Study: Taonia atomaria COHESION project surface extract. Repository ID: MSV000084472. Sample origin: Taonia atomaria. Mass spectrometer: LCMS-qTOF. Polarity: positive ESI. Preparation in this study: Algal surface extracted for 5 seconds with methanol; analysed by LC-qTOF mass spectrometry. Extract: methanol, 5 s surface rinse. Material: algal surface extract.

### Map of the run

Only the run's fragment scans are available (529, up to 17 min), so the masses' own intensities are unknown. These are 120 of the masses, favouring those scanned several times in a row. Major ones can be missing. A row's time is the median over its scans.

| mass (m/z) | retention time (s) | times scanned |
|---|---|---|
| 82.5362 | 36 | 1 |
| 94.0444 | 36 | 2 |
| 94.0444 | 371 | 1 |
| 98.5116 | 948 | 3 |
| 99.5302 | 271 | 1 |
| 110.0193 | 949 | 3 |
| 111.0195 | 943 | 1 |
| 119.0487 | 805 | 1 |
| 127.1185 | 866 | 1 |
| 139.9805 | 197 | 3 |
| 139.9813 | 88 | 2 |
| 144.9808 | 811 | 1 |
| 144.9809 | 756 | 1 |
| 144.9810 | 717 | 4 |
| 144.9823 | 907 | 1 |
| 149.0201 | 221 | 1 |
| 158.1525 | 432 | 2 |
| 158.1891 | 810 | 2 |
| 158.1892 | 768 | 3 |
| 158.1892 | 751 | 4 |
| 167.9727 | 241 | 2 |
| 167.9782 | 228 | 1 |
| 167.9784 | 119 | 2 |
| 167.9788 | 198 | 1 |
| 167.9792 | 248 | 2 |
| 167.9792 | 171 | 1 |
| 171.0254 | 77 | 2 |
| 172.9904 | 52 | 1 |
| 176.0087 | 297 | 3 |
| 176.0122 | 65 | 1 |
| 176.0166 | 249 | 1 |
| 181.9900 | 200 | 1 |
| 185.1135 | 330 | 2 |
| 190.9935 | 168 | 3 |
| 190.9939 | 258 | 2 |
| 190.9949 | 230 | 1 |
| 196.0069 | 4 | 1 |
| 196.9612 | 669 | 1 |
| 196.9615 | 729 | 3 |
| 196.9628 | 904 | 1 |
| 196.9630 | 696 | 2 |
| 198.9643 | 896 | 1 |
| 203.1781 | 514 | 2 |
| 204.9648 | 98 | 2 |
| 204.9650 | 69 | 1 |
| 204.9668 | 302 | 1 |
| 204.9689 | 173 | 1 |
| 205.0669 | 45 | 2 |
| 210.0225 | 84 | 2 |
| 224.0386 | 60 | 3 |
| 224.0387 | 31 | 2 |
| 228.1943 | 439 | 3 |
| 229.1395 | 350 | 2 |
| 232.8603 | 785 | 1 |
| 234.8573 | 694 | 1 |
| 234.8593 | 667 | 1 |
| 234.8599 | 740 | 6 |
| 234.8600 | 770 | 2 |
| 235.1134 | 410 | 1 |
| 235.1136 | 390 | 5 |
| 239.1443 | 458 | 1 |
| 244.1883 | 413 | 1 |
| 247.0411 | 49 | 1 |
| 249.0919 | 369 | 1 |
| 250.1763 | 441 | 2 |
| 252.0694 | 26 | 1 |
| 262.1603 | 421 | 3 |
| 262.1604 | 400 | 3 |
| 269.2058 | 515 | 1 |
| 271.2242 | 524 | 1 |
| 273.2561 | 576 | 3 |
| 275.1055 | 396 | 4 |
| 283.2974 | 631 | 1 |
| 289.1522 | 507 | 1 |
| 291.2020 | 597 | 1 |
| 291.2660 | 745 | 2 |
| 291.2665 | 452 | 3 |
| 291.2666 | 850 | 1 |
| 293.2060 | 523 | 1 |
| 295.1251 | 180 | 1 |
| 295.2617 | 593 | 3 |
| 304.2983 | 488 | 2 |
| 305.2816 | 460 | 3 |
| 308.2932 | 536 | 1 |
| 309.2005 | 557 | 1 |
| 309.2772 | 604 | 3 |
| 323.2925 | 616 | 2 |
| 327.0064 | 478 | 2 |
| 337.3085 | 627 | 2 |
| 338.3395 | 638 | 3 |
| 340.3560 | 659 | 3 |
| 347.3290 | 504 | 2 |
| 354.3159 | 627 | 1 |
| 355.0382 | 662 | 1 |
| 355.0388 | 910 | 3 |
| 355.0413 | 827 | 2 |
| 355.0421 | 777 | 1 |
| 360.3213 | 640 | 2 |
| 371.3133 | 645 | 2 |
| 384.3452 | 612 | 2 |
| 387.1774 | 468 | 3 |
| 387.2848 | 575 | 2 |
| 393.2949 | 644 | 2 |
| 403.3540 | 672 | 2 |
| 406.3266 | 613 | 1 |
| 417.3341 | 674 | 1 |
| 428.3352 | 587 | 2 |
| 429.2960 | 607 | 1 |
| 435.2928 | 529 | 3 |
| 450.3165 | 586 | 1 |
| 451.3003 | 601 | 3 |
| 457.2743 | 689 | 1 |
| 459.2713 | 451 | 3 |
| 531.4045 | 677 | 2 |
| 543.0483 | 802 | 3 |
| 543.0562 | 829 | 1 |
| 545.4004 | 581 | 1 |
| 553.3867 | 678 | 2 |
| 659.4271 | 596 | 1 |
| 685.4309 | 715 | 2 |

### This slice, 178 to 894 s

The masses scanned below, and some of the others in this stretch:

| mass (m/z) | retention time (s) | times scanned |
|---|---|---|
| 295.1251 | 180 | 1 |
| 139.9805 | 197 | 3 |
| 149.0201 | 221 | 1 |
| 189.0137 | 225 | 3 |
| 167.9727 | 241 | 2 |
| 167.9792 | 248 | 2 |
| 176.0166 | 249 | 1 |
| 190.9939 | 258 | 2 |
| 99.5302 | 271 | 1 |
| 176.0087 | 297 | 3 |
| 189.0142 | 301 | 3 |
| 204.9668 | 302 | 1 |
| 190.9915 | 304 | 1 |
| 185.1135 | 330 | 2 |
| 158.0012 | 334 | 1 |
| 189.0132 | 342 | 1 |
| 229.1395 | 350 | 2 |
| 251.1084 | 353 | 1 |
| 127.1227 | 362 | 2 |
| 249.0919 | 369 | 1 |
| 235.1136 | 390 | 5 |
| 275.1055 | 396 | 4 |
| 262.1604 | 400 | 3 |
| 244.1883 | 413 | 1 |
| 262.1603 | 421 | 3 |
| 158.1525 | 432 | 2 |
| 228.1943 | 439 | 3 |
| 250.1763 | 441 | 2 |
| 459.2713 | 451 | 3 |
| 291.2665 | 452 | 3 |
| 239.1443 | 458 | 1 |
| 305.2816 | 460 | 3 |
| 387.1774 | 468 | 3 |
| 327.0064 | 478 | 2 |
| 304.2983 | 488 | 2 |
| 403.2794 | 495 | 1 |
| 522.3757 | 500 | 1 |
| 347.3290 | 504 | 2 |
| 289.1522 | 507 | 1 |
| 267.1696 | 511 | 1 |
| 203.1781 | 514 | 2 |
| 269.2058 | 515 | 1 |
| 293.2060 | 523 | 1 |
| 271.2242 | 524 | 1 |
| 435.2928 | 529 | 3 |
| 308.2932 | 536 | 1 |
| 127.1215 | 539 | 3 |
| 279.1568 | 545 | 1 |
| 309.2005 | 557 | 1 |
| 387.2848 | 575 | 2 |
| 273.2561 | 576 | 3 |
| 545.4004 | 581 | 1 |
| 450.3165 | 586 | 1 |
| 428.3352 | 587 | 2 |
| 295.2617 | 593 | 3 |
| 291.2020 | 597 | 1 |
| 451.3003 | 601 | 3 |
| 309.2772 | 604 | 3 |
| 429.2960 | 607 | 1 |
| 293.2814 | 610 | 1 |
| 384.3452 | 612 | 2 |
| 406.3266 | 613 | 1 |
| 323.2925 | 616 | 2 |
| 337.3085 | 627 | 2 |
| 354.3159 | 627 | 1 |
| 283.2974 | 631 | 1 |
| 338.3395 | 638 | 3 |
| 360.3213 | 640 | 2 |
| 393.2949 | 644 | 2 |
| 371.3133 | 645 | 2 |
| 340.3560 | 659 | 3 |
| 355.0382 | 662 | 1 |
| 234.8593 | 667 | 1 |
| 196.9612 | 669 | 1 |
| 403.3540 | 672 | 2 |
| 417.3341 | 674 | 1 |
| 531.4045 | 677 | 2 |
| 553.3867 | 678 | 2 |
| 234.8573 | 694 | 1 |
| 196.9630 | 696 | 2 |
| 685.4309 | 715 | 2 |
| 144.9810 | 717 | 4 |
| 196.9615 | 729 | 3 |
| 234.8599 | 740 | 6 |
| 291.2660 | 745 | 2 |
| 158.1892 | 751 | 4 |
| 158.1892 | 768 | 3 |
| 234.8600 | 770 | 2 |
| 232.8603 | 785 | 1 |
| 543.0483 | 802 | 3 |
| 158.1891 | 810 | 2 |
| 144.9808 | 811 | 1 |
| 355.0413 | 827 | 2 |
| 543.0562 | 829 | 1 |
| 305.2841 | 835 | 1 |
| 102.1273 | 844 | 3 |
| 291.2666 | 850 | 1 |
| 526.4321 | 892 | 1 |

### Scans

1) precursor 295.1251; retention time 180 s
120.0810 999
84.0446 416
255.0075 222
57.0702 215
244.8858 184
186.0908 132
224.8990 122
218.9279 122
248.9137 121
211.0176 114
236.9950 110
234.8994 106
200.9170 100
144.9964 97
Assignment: Tentatively Glutamylphenylalanine, NC(CCC(=O)NC(Cc1ccccc1)C(=O)O)C(=O)O (C14H18N2O5, [M+H]+). Confidence 0.51. Likely class: Carboxylic acids and derivatives. This scan alone may not settle the call.
Ranked candidates for C14H18N2O5 [M+H]+:
- Glutamylphenylalanine, NC(CCC(=O)NC(Cc1ccccc1)C(=O)O)C(=O)O: 0.51
- something else: 0.49
Fragment ions:
- 57.0702 C4H9+
- 84.0446 C4H6NO+
- 120.0810 C8H10N+ (C6H9NO5 lost)
- 186.0908 C12H12NO+ (C2H7NO4 lost)

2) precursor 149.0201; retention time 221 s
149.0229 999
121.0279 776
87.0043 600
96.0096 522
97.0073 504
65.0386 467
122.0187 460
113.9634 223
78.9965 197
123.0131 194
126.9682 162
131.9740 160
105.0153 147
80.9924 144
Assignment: Ion formula C8H5O3+; adduct and structure open. Some main peaks are unassigned, so the spectrum may be mixed.

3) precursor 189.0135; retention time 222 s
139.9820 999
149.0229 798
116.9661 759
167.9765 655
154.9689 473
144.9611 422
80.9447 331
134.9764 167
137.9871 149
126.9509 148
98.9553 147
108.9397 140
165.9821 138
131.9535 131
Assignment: Likely inorganic or metal-containing ion. Confidence 0.80.

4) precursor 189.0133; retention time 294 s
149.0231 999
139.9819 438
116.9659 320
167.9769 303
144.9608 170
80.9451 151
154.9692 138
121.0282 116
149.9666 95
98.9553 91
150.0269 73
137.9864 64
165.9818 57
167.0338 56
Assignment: Likely inorganic or metal-containing ion. Confidence 0.80.

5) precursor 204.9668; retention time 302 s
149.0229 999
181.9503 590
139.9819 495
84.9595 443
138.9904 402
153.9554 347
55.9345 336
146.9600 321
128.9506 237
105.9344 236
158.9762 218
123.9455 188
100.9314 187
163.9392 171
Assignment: Likely inorganic or metal-containing ion. Confidence 0.65.

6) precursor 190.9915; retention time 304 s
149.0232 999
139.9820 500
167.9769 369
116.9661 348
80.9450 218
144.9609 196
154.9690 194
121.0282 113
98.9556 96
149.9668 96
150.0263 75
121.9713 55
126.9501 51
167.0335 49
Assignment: Probably not a sample metabolite as such: calcium adduct ion, CaC4H9NO3S+. Confidence 0.61.

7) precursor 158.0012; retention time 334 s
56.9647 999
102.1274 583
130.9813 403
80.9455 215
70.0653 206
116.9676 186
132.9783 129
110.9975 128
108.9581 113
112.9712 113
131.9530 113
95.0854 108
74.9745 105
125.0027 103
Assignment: Unknown.

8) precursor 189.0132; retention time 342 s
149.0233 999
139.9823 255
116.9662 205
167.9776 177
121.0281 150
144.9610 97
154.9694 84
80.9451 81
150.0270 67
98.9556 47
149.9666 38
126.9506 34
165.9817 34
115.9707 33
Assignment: Likely inorganic or metal-containing ion. Confidence 0.80.

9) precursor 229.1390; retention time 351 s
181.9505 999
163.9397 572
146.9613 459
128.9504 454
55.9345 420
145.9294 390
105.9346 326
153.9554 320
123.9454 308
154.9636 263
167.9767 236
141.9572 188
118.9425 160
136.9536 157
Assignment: Likely inorganic or metal-containing ion. This scan alone may not settle the call. Confidence 0.56.

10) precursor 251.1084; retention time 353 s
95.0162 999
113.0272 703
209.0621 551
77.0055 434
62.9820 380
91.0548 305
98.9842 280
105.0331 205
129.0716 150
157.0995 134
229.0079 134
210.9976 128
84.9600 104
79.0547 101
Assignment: Neutral losses: C3H6 to 209.0621. Low-mass fragments fit 91.0548 C7H7+, 79.0547 C6H7+. Commonly read as 91.0548 (benzyl or tropylium), though other structures fit.

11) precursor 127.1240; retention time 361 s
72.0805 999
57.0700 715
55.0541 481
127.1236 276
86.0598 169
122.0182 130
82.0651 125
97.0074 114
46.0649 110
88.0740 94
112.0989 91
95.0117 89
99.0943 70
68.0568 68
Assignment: Ion C7H15N2+, likely [M+H]+ of C7H14N2; structure open. Confidence 0.87.
Fragment ions:
- 46.0649 C2H8N+ (C5H7N lost)
- 55.0541 C4H7+ (C3H8N2 lost)
- 57.0700 C4H9+ (C3H6N2 lost)
- 72.0805 C4H10N+ (C3H5N lost)
- 82.0651 C5H8N+ (C2H7N lost)
- 127.1236 C7H15N2+ precursor

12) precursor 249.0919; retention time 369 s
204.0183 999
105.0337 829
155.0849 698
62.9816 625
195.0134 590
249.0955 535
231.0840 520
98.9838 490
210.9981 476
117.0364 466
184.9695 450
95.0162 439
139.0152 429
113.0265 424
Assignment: Neutral losses: H2O to 231.0840. Low-mass fragments fit 155.0849 C12H11+.

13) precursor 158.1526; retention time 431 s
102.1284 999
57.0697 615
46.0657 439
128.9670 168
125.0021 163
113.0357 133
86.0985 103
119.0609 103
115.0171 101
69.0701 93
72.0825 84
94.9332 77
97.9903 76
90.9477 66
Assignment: Ion C9H20NO+, likely [M+H]+ of C9H19NO; structure open. Confidence 0.93.
Fragment ions:
- 46.0657 C2H8N+ (C7H12O lost)
- 57.0697 C4H9+ (C5H11NO lost)
- 69.0701 C5H9+ (C4H11NO lost)
- 102.1284 C6H16N+ (C3H4O lost)

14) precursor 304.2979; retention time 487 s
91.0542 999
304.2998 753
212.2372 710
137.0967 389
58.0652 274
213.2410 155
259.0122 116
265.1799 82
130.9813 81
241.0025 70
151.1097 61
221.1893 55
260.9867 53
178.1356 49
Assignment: Ion formula C21H38N+; adduct and structure open. Confidence 1.00. Likely class: Benzene and substituted derivatives.
Fragment ions:
- 58.0652 C3H8N+
- 91.0542 C7H7+
- 212.2372 C14H30N+ (C7H8 lost)
- 304.2998 C21H38N+ precursor

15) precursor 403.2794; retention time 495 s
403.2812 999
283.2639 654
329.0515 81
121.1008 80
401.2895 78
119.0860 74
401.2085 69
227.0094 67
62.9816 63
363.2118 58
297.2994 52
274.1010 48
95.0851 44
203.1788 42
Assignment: Low-mass fragments fit 121.1008 C9H13+, 119.0860 C9H11+, 95.0851 C7H11+. Formula candidates: C25H39O4+ 0.13.

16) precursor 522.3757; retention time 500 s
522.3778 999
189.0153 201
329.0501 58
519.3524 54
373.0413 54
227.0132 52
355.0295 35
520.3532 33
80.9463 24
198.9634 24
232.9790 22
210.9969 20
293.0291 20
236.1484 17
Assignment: No confident match or formula.

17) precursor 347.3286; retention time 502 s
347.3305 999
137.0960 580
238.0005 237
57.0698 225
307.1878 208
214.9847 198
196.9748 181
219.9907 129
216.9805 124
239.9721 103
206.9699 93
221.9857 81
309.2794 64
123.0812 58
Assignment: Low-mass fragments fit 123.0812 C8H11O+, 57.0698 C4H9+.

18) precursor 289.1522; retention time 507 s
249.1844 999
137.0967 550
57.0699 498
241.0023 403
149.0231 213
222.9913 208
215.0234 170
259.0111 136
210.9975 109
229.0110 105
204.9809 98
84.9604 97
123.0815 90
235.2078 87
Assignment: Ion formula C12H27NaO4P+; adduct and structure open. Another ion of the same compound would help confirm this. Some main peaks are unassigned, so the spectrum may be mixed.

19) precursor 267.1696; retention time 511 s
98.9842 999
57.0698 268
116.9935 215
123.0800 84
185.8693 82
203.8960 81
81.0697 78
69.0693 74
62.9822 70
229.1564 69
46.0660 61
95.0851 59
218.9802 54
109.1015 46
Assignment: Ion C12H28O4P+, likely [M+H]+ of C12H27O4P; structure open. Confidence 0.76.
Ranked candidates for C12H27O4P [M+H]+:
- Tributyl phosphate, CCCCOP(=O)(OCCCC)OCCCC: 0.07
- 2-ethylhexyl 2-methylpropyl hydrogen phosphate, CCCCC(CC)COP(=O)(O)OCC(C)C: 0.04
- Triisobutyl phosphate, CC(C)COP(=O)(OCC(C)C)OCC(C)C: 0.04
- something else: 0.85
Fragment ions:
- 57.0698 C4H9+
- 69.0693 C5H9+
- 81.0697 C6H9+
- 95.0851 C7H11+
- 98.9842 H4O4P+ (C12H24 lost)
- 109.1015 C8H13+
- 123.0800 C8H11O+

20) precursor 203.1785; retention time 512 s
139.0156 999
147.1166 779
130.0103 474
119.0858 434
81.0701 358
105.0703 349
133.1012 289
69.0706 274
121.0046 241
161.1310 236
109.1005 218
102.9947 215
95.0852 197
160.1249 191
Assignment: Ion formula C15H23+; adduct and structure open. Confidence 1.00.
Fragment ions:
- 69.0706 C5H9+ (C10H14 lost)
- 81.0701 C6H9+ (C9H14 lost)
- 95.0852 C7H11+ (C8H12 lost)
- 105.0703 C8H9+ (C7H14 lost)
- 109.1005 C8H13+ (C7H10 lost)
- 119.0858 C9H11+ (C6H12 lost)
- 133.1012 C10H13+ (C5H10 lost)
- 147.1166 C11H15+ (C4H8 lost)
- 160.1249 C12H16+•

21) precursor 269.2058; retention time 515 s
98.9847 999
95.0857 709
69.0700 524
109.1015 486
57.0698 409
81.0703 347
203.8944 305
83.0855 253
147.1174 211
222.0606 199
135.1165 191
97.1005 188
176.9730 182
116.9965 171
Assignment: Low-mass fragments fit 135.1165 C10H15+, 109.1015 C8H13+, 97.1005 C7H13+, 95.0857 C7H11+, 83.0855 C6H11+, 81.0703 C6H9+, 69.0700 C5H9+, 57.0698 C4H9+.

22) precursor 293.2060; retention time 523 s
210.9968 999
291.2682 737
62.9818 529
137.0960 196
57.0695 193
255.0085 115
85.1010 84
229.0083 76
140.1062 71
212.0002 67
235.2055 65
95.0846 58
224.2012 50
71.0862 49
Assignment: Ion formula C16H30NaO3+; adduct and structure open. Another ion of the same compound would help confirm this. Some main peaks are unassigned, so the spectrum may be mixed.

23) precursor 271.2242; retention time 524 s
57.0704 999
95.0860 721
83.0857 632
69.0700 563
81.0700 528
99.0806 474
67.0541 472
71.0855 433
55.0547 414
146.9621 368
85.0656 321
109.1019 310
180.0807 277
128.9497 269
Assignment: Ion C16H31O3+, likely [M+H]+ of C16H30O3; structure open. Confidence 0.84.
Fragment ions:
- 55.0547 C4H7+
- 57.0704 C4H9+
- 67.0541 C5H7+
- 69.0700 C5H9+
- 71.0855 C5H11+
- 81.0700 C6H9+ (C10H22O3 lost)
- 83.0857 C6H11+ (C10H20O3 lost)
- 85.0656 C5H9O+ (C11H22O2 lost)
- 95.0860 C7H11+ (C9H20O3 lost)
- 99.0806 C6H11O+ (C10H20O2 lost)
- 109.1019 C8H13+ (C8H18O3 lost)

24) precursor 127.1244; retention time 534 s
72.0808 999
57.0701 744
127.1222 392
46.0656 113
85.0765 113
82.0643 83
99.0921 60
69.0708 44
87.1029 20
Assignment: Ion C7H15N2+, likely [M+H]+ of C7H14N2; structure open. Confidence 0.89.
Fragment ions:
- 46.0656 C2H8N+ (C5H7N lost)
- 57.0701 C4H9+ (C3H6N2 lost)
- 69.0708 C5H9+ (C2H6N2 lost)
- 72.0808 C4H10N+ (C3H5N lost)
- 82.0643 C5H8N+ (C2H7N lost)
- 85.0765 C4H9N2+ (C3H6 lost)
- 99.0921 C5H11N2+ (C2H4 lost)
- 127.1222 C7H15N2+ precursor

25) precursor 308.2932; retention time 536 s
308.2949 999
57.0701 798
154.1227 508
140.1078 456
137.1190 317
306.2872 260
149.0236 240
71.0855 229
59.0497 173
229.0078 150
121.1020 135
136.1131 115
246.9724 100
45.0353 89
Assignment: Ion formula probably C20H38NO+. Confidence 0.68.
Fragment ions:
- 57.0701 C4H9+
- 59.0497 C3H7O+
- 71.0855 C5H11+
- 121.1020 C9H13+ (C11H25NO lost)
- 136.1131 C9H14N+ (C11H24O lost)
- 140.1078 C8H14NO+ (C12H24 lost)
- 154.1227 C9H16NO+ (C11H22 lost)
- 308.2949 C20H38NO+ precursor

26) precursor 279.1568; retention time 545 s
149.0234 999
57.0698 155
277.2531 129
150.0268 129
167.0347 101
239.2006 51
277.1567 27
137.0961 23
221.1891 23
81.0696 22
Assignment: Ion formula C16H23O4+; adduct and structure open. Confidence 1.00.
Ranked candidates for C16H22O4 [M+H]+:
- Octyl hydrogen phthalate, CCCCCCCCOC(=O)c1ccccc1C(=O)O: 0.21
- Diisobutyl phthalate, CC(C)COC(=O)c1ccccc1C(=O)OCC(C)C: 0.12
- Dibutyl phthalate, CCCCOC(=O)c1ccccc1C(=O)OCCCC: 0.09
- MEHP, CCCCC(CC)COC(=O)c1ccccc1C(=O)O: 0.05
- something else: 0.53
Fragment ions:
- 57.0698 C4H9+
- 149.0234 C8H5O3+ (C8H18O lost)
- 167.0347 C8H7O4+ (C8H16 lost)

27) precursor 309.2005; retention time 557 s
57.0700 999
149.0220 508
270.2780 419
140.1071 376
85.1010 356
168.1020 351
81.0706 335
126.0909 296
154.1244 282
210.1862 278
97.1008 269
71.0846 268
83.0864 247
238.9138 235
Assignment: Low-mass fragments fit 97.1008 C7H13+, 85.1010 C6H13+, 83.0864 C6H11+, 81.0706 C6H9+, 71.0846 C5H11+, 57.0700 C4H9+.

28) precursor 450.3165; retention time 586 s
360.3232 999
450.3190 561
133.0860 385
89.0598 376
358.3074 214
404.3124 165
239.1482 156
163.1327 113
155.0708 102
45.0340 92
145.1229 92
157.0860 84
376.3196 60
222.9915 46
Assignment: Ion formula C24H45NNaO5+; adduct and structure open. Another ion of the same compound would help confirm this. Confidence 0.94.
Fragment ions:
- 45.0340 C2H5O+
- 145.1229 C8H17O2+
- 155.0708 C8H11O3+
- 157.0860 C8H13O3+
- 163.1327 C8H19O3+
- 358.3074 C22H41NNaO+ (C2H4O4 lost)
- 360.3232 C22H43NNaO+ (C2H2O4 lost)
- 376.3196 C22H43NNaO2+ (C2H2O3 lost)
- 404.3124 C23H43NNaO3+ (CH2O2 lost)
- 450.3190 C24H45NNaO5+ precursor

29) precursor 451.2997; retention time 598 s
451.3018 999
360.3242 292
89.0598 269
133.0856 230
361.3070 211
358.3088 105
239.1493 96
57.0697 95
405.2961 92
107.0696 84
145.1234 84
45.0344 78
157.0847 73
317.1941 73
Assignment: Ion C24H44NaO6+, likely [M+Na]+ of C24H44O6; structure open. Confidence 0.91.
Ranked candidates for C24H44O6 [M+Na]+:
- Sorbitan monooleate, CCCCCCCCC=CCCCCCCCC(=O)OCC(O)C1OCC(O)C1O: 0.08
- Stearolac, CCCCCCCCCCCCCCCCCC(=O)OC(C)C(=O)OC(C)C(=O)O: 0.04
- something else: 0.88
Fragment ions:
- 45.0344 C2H5O+
- 57.0697 C4H9+
- 107.0696 C4H11O3+
- 239.1493 C10H23O6+
- 361.3070 C22H42NaO2+ (C2H2O4 lost)
- 405.2961 C23H42NaO4+ (CH2O2 lost)
- 451.3018 C24H44NaO6+ precursor

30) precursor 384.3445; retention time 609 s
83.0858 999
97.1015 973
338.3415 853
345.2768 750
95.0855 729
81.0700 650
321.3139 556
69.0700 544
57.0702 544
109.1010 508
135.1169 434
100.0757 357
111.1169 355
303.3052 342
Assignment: Ion C23H46NO3+, likely [M+H]+ of C23H45NO3; structure open. Confidence 0.93.
Ranked candidates for C23H45NO3 [M+H]+:
- 23-amino-23-oxotricosanoic acid, NC(=O)CCCCCCCCCCCCCCCCCCCCCC(=O)O: 0.14
- something else: 0.86
Fragment ions:
- 57.0702 C4H9+
- 69.0700 C5H9+
- 81.0700 C6H9+
- 83.0858 C6H11+
- 95.0855 C7H11+
- 97.1015 C7H13+
- 100.0757 C5H10NO+
- 109.1010 C8H13+
- 111.1169 C8H15+
- 135.1169 C10H15+
- 303.3052 C22H39+
- 321.3139 C22H41O+ (CH5NO2 lost)
- 338.3415 C22H44NO+ (CH2O2 lost)

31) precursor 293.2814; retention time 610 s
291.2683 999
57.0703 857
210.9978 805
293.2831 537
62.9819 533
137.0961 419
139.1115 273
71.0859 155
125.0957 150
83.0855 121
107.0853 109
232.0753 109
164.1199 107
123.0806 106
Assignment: Ion formula probably C20H37O+.

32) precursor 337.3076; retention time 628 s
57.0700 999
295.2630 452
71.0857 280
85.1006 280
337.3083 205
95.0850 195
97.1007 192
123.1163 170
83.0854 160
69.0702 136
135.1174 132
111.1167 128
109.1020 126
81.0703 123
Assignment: Ion formula C22H41O2+; adduct and structure open. Confidence 0.99.
Fragment ions:
- 57.0700 C4H9+
- 69.0702 C5H9+
- 71.0857 C5H11+
- 81.0703 C6H9+
- 83.0854 C6H11+
- 85.1006 C6H13+
- 95.0850 C7H11+
- 97.1007 C7H13+
- 109.1020 C8H13+
- 111.1167 C8H15+
- 123.1163 C9H15+
- 135.1174 C10H15+
- 295.2630 C19H35O2+ (C3H6 lost)
- 337.3083 C22H41O2+ precursor

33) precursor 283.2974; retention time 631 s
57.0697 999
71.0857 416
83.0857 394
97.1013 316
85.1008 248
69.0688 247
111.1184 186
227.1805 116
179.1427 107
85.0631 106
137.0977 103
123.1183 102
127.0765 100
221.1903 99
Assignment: Ion formula C19H39O+; adduct and structure open. Confidence 0.98.
Ranked candidates for C19H38O [M+H]+:
- 2,6,10,14-tetramethylpentadecanal, CC(C)CCCC(C)CCCC(C)CCCC(C)C=O: 0.19
- Disparlure, CCCCCCCCCCC1OC1CCCCC(C)C: 0.07
- something else: 0.74
Fragment ions:
- 57.0697 C4H9+
- 71.0857 C5H11+
- 83.0857 C6H11+
- 85.1008 C6H13+ (C13H26O lost)
- 97.1013 C7H13+ (C12H26O lost)

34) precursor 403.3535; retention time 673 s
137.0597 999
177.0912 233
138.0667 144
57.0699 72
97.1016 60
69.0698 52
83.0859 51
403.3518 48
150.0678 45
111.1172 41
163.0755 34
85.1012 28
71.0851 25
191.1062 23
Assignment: [M+H]+ of delta-Tocopherol (C27H46O2); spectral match. Cc1cc(O)cc2c1OC(C)(CCCC(C)CCCC(C)CCCC(C)C)CC2 Branching and double-bond position are not determined by this spectrum.
Fragment ions:
- 57.0699 C4H9+
- 69.0698 C5H9+
- 71.0851 C5H11+
- 83.0859 C6H11+
- 85.1012 C6H13+
- 97.1016 C7H13+
- 111.1172 C8H15+
- 137.0597 C8H9O2+
- 138.0667 C8H10O2+•
- 163.0755 C10H11O2+
- 177.0912 C11H13O2+
- 191.1062 C12H15O2+

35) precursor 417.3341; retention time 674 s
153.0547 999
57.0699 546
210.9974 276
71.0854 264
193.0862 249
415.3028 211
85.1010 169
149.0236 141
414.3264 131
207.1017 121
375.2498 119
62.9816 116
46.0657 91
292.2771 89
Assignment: Ion formula C27H45O3+; adduct and structure open. Confidence 0.94.
Fragment ions:
- 57.0699 C4H9+
- 71.0854 C5H11+
- 85.1010 C6H13+
- 149.0236 C8H5O3+
- 153.0547 C8H9O3+
- 193.0862 C11H13O3+
- 207.1017 C12H15O3+

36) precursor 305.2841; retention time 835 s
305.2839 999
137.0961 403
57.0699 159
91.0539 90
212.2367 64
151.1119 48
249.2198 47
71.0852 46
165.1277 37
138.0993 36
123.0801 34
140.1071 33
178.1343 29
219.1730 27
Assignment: Ion formula probably C21H37O+. Confidence 0.71.
Fragment ions:
- 57.0699 C4H9+
- 71.0852 C5H11+
- 91.0539 C7H7+
- 123.0801 C8H11O+ (C13H26 lost)
- 137.0961 C9H13O+ (C12H24 lost)
- 151.1119 C10H15O+ (C11H22 lost)
- 165.1277 C11H17O+ (C10H20 lost)
- 305.2839 C21H37O+ precursor

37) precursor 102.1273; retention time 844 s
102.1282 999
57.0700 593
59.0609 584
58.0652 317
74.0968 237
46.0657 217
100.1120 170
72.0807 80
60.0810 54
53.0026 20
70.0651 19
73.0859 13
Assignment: Ion C6H16N+, likely [M+H]+ of C6H15N; structure open. Confidence 0.91. Likely class: Organonitrogen compounds.
Ranked candidates for C6H15N [M+H]+:
- N,N-dimethylbutylamine, CCCCN(C)C: 0.39
- Triethylamine, CCN(CC)CC: 0.24
- something else: 0.37
Fragment ions:
- 46.0657 C2H8N+ (C4H8 lost)
- 57.0700 C4H9+ (C2H7N lost)
- 58.0652 C3H8N+ (C3H8 lost)
- 60.0810 C3H10N+ (C3H6 lost)
- 72.0807 C4H10N+ (C2H6 lost)
- 74.0968 C4H12N+ (C2H4 lost)
- 102.1282 C6H16N+ precursor

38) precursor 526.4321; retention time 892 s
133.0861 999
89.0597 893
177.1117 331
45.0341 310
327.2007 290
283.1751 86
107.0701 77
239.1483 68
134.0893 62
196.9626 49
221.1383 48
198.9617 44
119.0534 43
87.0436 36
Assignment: Low-mass fragments fit 133.0861 C6H13O3+, 107.0701 C4H11O3+, 89.0597 C4H9O2+, 45.0341 C2H5O+. Commonly read as 133.0861 (polyethylene glycol unit), 89.0597 (polyethylene glycol unit), though other structures fit.

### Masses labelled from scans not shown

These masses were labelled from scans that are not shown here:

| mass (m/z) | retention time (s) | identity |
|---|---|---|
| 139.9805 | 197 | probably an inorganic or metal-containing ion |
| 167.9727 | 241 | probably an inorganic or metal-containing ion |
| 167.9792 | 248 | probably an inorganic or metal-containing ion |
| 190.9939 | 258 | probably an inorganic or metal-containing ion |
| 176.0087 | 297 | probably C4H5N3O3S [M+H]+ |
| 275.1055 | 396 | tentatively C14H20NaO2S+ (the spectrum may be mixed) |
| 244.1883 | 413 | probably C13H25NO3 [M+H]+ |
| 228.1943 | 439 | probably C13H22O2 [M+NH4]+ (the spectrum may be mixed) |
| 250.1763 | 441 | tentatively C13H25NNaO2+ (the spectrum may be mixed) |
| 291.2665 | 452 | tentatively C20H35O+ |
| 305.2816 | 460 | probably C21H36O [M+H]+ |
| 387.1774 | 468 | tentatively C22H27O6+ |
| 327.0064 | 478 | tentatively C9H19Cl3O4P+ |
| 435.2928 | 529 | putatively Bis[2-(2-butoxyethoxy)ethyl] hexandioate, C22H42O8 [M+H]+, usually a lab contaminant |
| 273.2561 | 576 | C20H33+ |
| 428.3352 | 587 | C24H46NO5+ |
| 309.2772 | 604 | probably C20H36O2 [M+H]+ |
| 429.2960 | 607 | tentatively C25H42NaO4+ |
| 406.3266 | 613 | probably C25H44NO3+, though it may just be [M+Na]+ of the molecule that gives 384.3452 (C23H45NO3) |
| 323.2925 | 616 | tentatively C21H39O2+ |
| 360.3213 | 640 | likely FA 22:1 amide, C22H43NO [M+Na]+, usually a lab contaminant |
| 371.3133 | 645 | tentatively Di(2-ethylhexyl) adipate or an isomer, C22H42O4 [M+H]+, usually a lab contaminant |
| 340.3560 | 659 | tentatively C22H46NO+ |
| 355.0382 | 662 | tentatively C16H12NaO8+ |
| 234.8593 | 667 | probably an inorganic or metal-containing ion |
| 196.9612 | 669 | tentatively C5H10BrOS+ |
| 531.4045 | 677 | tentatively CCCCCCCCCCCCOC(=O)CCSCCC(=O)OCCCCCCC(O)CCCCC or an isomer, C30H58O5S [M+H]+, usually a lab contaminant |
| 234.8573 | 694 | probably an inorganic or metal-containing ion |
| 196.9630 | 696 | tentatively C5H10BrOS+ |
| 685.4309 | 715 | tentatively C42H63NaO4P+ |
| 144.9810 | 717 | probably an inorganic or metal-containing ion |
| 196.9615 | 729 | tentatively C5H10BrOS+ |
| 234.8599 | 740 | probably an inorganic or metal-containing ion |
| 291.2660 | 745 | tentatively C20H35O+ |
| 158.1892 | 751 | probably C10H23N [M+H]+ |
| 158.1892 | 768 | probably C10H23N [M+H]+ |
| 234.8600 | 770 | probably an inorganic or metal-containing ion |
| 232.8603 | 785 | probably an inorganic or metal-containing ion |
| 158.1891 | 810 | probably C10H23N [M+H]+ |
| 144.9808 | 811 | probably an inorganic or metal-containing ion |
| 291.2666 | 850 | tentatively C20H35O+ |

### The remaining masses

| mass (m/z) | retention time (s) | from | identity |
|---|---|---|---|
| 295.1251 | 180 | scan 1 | tentatively Glutamylphenylalanine, C14H18N2O5 [M+H]+ |
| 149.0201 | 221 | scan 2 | probably C8H5O3+ (the spectrum may be mixed) |
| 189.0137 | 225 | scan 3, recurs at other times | probably an inorganic or metal-containing ion (perhaps background, or a peak's tail) |
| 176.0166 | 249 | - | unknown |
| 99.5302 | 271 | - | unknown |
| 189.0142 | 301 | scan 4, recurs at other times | probably an inorganic or metal-containing ion (perhaps background, or a peak's tail) |
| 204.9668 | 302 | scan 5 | probably an inorganic or metal-containing ion |
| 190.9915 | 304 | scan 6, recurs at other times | probably a calcium adduct ion (perhaps background, or a peak's tail) |
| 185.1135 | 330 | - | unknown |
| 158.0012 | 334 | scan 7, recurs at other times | unknown (perhaps background, or a peak's tail) |
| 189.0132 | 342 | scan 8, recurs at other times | probably an inorganic or metal-containing ion (perhaps background, or a peak's tail) |
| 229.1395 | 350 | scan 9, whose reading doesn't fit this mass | unknown |
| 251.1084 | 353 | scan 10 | unknown |
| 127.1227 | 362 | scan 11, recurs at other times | probably C7H14N2 [M+H]+ (perhaps background, or a peak's tail) |
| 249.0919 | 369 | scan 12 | unknown |
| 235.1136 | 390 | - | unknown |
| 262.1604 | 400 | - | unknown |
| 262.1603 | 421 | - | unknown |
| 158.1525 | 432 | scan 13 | probably C9H19NO [M+H]+ |
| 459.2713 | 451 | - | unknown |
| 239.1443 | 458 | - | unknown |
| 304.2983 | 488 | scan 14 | C21H38N+ |
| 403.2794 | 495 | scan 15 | unknown |
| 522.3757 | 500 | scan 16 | unknown |
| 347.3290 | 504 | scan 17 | unknown |
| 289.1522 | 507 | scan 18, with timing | probably [M+Na]+ of the molecule that gives 267.1696 (C12H27O4P) |
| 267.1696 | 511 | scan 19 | probably C12H27O4P [M+H]+ |
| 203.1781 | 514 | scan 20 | C15H23+ |
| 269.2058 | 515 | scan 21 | unknown |
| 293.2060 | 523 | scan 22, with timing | probably [M+Na]+ of the molecule that gives 271.2242 (C16H30O3) |
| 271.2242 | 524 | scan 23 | probably C16H30O3 [M+H]+ |
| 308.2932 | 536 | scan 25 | tentatively C20H38NO+ |
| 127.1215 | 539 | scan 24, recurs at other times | probably C7H14N2 [M+H]+ (perhaps background, or a peak's tail) |
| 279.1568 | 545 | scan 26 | C16H23O4+ |
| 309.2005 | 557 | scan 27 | unknown |
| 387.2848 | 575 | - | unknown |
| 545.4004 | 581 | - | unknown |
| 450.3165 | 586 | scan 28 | probably C24H45NNaO5+ |
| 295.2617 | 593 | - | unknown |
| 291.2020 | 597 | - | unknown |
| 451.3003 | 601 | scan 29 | probably C24H44O6 [M+Na]+ |
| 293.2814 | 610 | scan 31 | tentatively C20H37O+ |
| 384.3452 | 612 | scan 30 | probably C23H45NO3 [M+H]+ |
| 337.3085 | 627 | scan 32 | C22H41O2+ |
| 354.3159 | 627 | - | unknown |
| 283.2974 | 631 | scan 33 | C19H39O+ |
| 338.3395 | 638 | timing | probably [M+H]+ of the molecule that gives 360.3213 (likely FA 22:1 amide), usually a lab contaminant |
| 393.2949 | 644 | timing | probably [M+Na]+ of the molecule that gives 371.3133 (tentatively Di(2-ethylhexyl) adipate or an isomer), usually a lab contaminant |
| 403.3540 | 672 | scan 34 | putatively delta-Tocopherol or an isomer, C27H46O2 [M+H]+ |
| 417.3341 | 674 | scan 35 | C27H45O3+ |
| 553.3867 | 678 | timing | probably [M+Na]+ of the molecule that gives 531.4045 (tentatively CCCCCCCCCCCCOC(=O)CCSCCC(=O)OCCCCCCC(O)CCCCC or an isomer), usually a lab contaminant |
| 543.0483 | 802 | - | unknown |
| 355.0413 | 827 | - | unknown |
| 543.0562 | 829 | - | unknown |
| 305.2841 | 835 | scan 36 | tentatively C21H37O+ |
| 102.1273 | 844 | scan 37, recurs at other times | probably C6H15N [M+H]+ (perhaps background, or a peak's tail) |
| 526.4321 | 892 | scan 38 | unknown |

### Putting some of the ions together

- At 511 s, 2 masses probably come from one molecule, C12H27O4P: 267.1696 [M+H]+ and 289.1522 [M+Na]+.
- At 524 s, 2 masses probably come from one molecule, C16H30O3: 271.2242 [M+H]+ and 293.2060 [M+Na]+.
- At 640 s, 2 masses probably come from one molecule, likely FA 22:1 amide (C22H43NO), usually a lab contaminant: 360.3213 [M+Na]+ and 338.3395 [M+H]+.
- At 645 s, 2 masses probably come from one molecule, tentatively Di(2-ethylhexyl) adipate or an isomer (C22H42O4), usually a lab contaminant: 371.3133 [M+H]+ and 393.2949 [M+Na]+.
- At 677 s, 2 masses probably come from one molecule, tentatively CCCCCCCCCCCCOC(=O)CCSCCC(=O)OCCCCCCC(O)CCCCC or an isomer (C30H58O5S), usually a lab contaminant: 531.4045 [M+H]+ and 553.3867 [M+Na]+.